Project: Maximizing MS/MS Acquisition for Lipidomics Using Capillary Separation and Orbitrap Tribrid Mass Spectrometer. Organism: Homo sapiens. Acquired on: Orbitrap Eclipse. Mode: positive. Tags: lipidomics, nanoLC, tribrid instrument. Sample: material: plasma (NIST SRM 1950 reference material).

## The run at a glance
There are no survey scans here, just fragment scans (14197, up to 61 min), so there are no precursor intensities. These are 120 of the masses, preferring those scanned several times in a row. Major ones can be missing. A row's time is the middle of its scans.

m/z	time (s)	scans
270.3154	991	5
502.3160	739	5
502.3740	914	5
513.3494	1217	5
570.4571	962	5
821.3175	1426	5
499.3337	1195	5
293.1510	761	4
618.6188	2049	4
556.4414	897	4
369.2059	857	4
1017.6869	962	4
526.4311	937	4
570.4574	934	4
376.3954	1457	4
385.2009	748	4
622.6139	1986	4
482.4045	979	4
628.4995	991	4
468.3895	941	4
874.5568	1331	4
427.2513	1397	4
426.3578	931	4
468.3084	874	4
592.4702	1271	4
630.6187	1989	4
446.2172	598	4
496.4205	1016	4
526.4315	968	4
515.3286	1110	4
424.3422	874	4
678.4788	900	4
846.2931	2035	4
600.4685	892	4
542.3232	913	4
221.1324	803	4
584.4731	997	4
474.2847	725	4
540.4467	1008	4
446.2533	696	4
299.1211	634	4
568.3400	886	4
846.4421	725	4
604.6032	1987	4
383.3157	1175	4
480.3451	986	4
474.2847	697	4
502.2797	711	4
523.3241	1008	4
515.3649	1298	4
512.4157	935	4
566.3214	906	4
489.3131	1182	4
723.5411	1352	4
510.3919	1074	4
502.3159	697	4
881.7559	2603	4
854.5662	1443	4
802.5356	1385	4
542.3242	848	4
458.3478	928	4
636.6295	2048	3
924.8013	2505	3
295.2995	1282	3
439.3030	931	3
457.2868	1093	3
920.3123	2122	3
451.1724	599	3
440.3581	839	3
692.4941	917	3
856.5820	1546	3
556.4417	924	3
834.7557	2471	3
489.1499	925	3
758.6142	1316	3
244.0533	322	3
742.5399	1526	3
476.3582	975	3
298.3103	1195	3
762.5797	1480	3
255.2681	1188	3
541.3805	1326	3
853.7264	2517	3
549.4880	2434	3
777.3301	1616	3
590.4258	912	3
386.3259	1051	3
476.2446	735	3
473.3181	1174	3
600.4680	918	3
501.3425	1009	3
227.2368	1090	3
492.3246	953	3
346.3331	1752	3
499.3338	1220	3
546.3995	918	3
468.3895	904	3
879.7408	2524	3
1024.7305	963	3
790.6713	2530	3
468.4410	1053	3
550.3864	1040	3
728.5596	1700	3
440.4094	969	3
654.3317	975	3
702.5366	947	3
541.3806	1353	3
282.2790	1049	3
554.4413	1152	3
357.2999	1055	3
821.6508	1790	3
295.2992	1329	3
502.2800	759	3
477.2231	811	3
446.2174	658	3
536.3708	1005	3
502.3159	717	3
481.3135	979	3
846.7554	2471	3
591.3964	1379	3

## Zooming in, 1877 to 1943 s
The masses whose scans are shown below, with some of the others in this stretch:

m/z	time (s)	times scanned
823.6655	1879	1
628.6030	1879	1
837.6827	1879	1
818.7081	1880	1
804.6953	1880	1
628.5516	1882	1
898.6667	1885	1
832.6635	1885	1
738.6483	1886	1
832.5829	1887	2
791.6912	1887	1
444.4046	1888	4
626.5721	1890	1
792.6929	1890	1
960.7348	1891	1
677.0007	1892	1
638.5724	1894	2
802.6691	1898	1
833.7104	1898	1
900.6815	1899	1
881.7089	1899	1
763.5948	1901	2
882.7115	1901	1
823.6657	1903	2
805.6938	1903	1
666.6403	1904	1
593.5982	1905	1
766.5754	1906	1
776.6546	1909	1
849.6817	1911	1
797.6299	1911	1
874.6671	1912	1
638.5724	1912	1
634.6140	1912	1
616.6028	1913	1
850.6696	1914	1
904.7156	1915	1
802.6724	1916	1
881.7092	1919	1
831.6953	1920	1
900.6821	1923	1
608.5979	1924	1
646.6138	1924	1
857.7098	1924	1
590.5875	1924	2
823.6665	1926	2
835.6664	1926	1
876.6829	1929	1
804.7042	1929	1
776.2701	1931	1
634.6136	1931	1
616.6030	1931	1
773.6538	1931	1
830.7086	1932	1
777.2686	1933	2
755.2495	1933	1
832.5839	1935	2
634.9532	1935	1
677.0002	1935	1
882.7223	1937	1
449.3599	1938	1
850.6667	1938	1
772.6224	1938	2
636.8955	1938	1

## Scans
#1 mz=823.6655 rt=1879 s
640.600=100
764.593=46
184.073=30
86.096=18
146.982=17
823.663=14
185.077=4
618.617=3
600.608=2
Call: Ion C46H93N2NaO6P+, likely [M+Na]+ of C46H93N2O6P; structure open. (p = 0.90).
Peaks: 823.663 = C46H93N2NaO6P+ precursor; 764.593 = C43H84NNaO6P+ (C3H9N lost); 146.982 = C2H5NaO4P+; 86.096 = C5H12N+

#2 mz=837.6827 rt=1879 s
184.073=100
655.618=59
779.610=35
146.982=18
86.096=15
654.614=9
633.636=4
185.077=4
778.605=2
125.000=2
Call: Ion formula probably C47H95N2NaO6P+. This scan alone may not settle the call. (p = 0.72).
Peaks: 146.982 = C2H5NaO4P+; 86.096 = C5H12N+

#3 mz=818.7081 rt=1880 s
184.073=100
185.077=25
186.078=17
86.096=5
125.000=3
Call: Elutes with scan 1, and together they fit one molecule, C46H93N2O6P, as [M+Na]+ there and [M+NH4]+ here. Tentatively the lipid SM 41:1;O2 (C46H93N2O6P, [M+NH4]+). This ion alone may not settle the call. (p = 0.68).
Peaks: 184.073 = C5H15NO4P+; 86.096 = C5H12N+

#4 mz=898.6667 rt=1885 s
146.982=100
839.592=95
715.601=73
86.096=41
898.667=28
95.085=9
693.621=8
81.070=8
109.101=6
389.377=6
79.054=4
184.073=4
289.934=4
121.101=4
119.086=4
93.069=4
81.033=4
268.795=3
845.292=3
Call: Tentatively the lipid PC O-44:6 (C52H94NO7P, [M+Na]+). (p = 0.66).
Peaks: 898.667 = C52H94NNaO7P+ precursor; 839.592 = C49H85NaO7P+ (C3H9N lost); 715.601 = C49H79O3+; 389.377 = C27H49O+; 146.982 = C2H5NaO4P+; 121.101 = C9H13+; 109.101 = C8H13+; 95.085 = C7H11+; 86.096 = C5H12N+; 81.070 = C6H9+; 79.054 = C6H7+

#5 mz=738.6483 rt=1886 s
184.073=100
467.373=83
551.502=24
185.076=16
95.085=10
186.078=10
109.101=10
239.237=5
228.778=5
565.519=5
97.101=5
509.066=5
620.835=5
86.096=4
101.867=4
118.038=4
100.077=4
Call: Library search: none. No confident formula. Fragments with one fitting formula: 109.101 C8H13+, 95.085 C7H11+.

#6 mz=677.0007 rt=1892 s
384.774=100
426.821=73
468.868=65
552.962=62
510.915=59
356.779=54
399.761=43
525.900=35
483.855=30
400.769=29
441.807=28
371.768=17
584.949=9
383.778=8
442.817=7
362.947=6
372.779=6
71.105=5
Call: Reads as inorganic or metal-containing ion. (p = 0.80)

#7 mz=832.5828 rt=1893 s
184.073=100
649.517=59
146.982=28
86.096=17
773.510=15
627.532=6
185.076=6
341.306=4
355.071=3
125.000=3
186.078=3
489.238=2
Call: Ion formula probably C46H84NNaO8P+. (p = 0.61).
Peaks: 773.510 = C43H75NaO8P+ (C3H9N lost); 146.982 = C2H5NaO4P+; 86.096 = C5H12N+

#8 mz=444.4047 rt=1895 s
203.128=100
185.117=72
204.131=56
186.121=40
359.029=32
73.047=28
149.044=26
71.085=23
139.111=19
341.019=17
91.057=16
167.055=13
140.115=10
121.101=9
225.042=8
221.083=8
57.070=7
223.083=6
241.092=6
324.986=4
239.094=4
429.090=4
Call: Ion C26H54NO4+, likely [M+NH4]+ of C26H50O4; structure open. Much of the strong signal is not assigned to this ion.

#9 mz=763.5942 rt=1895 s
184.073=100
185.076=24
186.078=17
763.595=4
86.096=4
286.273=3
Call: Ion formula probably C41H84N2O8P+. (p = 0.68).
Peaks: 763.595 = C41H84N2O8P+ precursor; 184.073 = C5H15NO4P+

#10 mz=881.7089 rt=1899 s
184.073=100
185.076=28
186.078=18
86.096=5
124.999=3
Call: Ion formula probably C49H99N2NaO7P+. This ion alone may not settle the call. (p = 0.64).
Peaks: 86.096 = C5H12N+

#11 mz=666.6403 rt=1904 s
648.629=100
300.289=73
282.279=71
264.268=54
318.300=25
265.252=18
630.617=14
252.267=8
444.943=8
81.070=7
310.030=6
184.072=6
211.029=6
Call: Ion C42H84NO4+, likely [M+H]+ of C42H83NO4; structure open. (p = 0.98).
Peaks: 648.629 = C42H82NO3+ (H2O lost); 630.617 = C42H80NO2+ (2 H2O lost); 318.300 = C18H40NO3+; 300.289 = C18H38NO2+; 282.279 = C18H36NO+; 265.252 = C18H33O+; 264.268 = C18H34N+; 81.070 = C6H9+

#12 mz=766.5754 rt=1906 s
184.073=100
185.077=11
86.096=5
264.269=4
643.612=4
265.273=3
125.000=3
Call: [M+H]+ of PC O-36:5, C44H80NO7P (rule-based lipid annotation). Only the total of carbons and double bonds is known.
Peaks: 184.073 = C5H15NO4P+; 86.096 = C5H12N+

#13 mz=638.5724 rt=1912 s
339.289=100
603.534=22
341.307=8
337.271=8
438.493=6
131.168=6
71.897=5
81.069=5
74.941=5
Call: Level 3: DG 18:1_18:1 | C39H72O5 | [M+NH4]+.
Peaks: 603.534 = C39H71O4+ (H2O + NH3 lost); 339.289 = C21H39O3+; 81.069 = C6H9+

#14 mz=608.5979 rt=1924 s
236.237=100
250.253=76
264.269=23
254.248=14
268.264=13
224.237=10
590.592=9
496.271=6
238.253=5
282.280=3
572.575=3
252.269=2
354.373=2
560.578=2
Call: Ion C39H78NO3+, likely [M+H]+ of C39H77NO3; structure open. (p = 0.97).
Peaks: 268.264 = C17H34NO+; 264.269 = C18H34N+; 254.248 = C16H32NO+; 250.253 = C17H32N+; 238.253 = C16H32N+; 236.237 = C16H30N+; 224.237 = C15H30N+

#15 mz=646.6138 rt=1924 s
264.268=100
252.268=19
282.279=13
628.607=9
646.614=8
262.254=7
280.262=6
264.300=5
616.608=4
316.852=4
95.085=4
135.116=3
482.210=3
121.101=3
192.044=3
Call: ceramide; Cer 18:1;O2/24:2; C42H79NO3; [M+H]+. Double-bond positions are not determined.
Peaks: 646.614 = C42H80NO3+ precursor; 282.279 = C18H36NO+; 280.262 = C18H34NO+; 264.268 = C18H34N+; 252.268 = C17H34N+

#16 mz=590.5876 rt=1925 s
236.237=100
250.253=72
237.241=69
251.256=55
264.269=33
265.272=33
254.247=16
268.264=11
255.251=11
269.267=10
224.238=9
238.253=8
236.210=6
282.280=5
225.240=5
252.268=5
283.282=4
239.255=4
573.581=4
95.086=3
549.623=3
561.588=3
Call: Comes out with scan 14, and the two masses fit one molecule, C39H77NO3, as [M+H]+ there and [M+H-H2O]+ here. [M+H-H2O]+ of Cer 39:1;O2, C39H77NO3 (rule-based lipid annotation).
Peaks: 264.269 = C18H34N+; 254.247 = C16H32NO+; 252.268 = C17H34N+; 250.253 = C17H32N+; 238.253 = C16H32N+; 236.237 = C16H30N+; 224.238 = C15H30N+

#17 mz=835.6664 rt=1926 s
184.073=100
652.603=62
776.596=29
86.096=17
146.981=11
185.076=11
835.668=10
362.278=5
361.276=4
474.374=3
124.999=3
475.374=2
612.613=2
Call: Ion formula C47H93N2NaO6P+; adduct and structure open. (p = 0.92). Class: Sphingolipids.
Peaks: 835.668 = C47H93N2NaO6P+ precursor; 146.981 = C2H5NaO4P+; 86.096 = C5H12N+

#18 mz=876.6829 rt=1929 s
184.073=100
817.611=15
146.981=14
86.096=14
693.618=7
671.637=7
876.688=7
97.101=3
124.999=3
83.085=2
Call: [M+H]+ of PC O-44:6, C52H94NO7P. (p = 0.94).
Peaks: 876.688 = C52H95NO7P+ precursor; 817.611 = C49H86O7P+ (C3H9N lost); 184.073 = C5H15NO4P+; 86.096 = C5H12N+

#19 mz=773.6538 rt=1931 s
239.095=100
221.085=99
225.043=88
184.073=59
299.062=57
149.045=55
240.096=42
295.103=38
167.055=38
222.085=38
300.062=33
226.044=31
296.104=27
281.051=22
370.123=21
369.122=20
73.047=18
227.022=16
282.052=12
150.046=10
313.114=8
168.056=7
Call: Fragments are those of a sphingomyelin. Mass fits SM 39:1;O2, C44H89N2O6P, as [M+H]+.
Peaks: 184.073 = C5H15NO4P+

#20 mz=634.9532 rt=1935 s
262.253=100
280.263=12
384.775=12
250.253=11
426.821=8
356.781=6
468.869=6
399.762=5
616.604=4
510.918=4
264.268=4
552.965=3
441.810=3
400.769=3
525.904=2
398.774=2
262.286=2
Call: Reads as inorganic or metal-containing ion. (p = 0.80)

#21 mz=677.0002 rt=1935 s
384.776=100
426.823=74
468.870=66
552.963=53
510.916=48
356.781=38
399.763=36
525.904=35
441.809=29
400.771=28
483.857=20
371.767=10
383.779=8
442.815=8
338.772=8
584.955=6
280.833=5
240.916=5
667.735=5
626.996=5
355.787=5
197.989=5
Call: Reads as inorganic or metal-containing ion. (p = 0.80)

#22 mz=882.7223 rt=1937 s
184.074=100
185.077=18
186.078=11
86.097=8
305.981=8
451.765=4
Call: Tentatively the lipid PC O-44:4 (C52H98NO7P, [M+H]+). What was isolated is the M+2 isotope of that ion. (p = 0.67)

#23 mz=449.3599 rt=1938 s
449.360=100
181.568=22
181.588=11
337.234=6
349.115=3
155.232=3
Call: Ion formula C26H50NaO4+; adduct and structure open. This ion alone may not settle the call.

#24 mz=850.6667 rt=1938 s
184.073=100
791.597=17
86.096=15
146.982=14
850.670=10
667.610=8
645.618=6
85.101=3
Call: Probably PC O-42:5, C50H92NO7P, as [M+H]+. (p = 0.86).
Peaks: 850.670 = C50H93NO7P+ precursor; 645.618 = C43H81O3+; 184.073 = C5H15NO4P+; 86.096 = C5H12N+

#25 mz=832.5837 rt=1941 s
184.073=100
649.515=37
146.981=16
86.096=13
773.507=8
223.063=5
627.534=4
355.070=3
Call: Ion formula probably C46H84NNaO8P+. (p = 0.61).
Peaks: 773.507 = C43H75NaO8P+ (C3H9N lost); 627.534 = C41H71O4+; 146.981 = C2H5NaO4P+; 86.096 = C5H12N+

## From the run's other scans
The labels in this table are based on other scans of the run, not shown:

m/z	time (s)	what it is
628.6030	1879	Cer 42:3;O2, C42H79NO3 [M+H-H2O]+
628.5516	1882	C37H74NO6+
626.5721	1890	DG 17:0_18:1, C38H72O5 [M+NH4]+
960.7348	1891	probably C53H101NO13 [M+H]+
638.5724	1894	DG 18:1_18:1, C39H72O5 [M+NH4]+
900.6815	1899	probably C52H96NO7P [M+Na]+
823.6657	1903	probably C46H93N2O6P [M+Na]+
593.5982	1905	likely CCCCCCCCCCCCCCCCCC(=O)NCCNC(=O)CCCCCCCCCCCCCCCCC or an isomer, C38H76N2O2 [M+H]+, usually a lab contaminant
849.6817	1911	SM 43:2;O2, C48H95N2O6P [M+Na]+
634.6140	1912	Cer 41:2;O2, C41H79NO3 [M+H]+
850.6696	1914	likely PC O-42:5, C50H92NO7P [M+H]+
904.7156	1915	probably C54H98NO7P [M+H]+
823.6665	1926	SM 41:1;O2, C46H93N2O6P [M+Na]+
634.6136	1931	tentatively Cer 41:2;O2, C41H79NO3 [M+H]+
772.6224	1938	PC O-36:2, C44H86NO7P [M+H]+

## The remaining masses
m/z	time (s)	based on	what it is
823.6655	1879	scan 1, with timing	probably [M+Na]+ of the molecule that gives 818.7081 (tentatively SM 41:1;O2)
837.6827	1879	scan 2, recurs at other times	tentatively C47H95N2NaO6P+ (perhaps background, or a peak's tail)
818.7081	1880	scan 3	tentatively SM 41:1;O2, C46H93N2O6P [M+NH4]+
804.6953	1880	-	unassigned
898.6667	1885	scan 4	tentatively PC O-44:6, C52H94NO7P [M+Na]+
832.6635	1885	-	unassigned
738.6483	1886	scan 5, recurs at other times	unassigned (perhaps background, or a peak's tail)
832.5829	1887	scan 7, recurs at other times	tentatively C46H84NNaO8P+ (perhaps background, or a peak's tail)
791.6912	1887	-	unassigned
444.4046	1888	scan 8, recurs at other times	probably C26H50O4 [M+NH4]+ (the spectrum may be mixed) (perhaps background, or a peak's tail)
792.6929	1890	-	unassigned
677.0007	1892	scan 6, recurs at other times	probably an inorganic or metal-containing ion (perhaps background, or a peak's tail)
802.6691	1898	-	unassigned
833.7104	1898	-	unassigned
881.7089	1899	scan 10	tentatively C49H99N2NaO7P+
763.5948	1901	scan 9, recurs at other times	tentatively C41H84N2O8P+ (perhaps background, or a peak's tail)
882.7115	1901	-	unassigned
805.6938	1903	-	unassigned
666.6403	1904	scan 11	probably C42H83NO4 [M+H]+
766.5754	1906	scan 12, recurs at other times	PC O-36:5, C44H80NO7P [M+H]+ (perhaps background, or a peak's tail)
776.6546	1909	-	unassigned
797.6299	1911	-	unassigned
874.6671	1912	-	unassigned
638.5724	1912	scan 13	DG 18:1_18:1, C39H72O5 [M+NH4]+
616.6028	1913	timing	probably [M+H-H2O]+ of the molecule that gives 634.6140 (Cer 41:2;O2)
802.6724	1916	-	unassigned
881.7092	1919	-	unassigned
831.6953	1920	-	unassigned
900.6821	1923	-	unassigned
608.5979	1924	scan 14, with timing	probably [M+H]+ of the molecule that gives 590.5875 (Cer 39:1;O2)
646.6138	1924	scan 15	Cer 18:1;O2/24:2, C42H79NO3 [M+H]+
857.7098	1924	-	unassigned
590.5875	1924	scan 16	Cer 39:1;O2, C39H77NO3 [M+H-H2O]+
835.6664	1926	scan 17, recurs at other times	C47H93N2NaO6P+ (perhaps background, or a peak's tail)
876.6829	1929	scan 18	PC O-44:6, C52H94NO7P [M+H]+
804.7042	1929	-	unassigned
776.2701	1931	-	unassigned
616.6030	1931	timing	probably [M+H-H2O]+ of the molecule that gives 634.6136 (tentatively Cer 41:2;O2)
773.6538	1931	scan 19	SM 39:1;O2, C44H89N2O6P [M+H]+
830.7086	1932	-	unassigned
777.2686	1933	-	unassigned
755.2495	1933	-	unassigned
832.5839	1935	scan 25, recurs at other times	tentatively C46H84NNaO8P+ (perhaps background, or a peak's tail)
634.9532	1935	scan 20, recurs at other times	probably an inorganic or metal-containing ion (perhaps background, or a peak's tail)
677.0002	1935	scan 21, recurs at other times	probably an inorganic or metal-containing ion (perhaps background, or a peak's tail)
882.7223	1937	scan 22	perhaps an isotope peak of C52H99NO7P+
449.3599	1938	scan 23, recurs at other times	probably C26H50NaO4+ (perhaps background, or a peak's tail)
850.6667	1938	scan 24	likely PC O-42:5, C50H92NO7P [M+H]+
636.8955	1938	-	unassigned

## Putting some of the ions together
- At 1880 s, 2 masses probably come from one molecule, tentatively SM 41:1;O2 (C46H93N2O6P): 818.7081 [M+NH4]+ and 823.6655 [M+Na]+.
- At 1912 s, 2 masses probably come from one molecule, Cer 41:2;O2 (C41H79NO3): 634.6140 [M+H]+ and 616.6028 [M+H-H2O]+.
- At 1924 s, 2 masses probably come from one molecule, Cer 39:1;O2 (C39H77NO3): 590.5875 [M+H-H2O]+ and 608.5979 [M+H]+.
- At 1931 s, 2 masses probably come from one molecule, tentatively Cer 41:2;O2 (C41H79NO3): 634.6136 [M+H]+ and 616.6030 [M+H-H2O]+.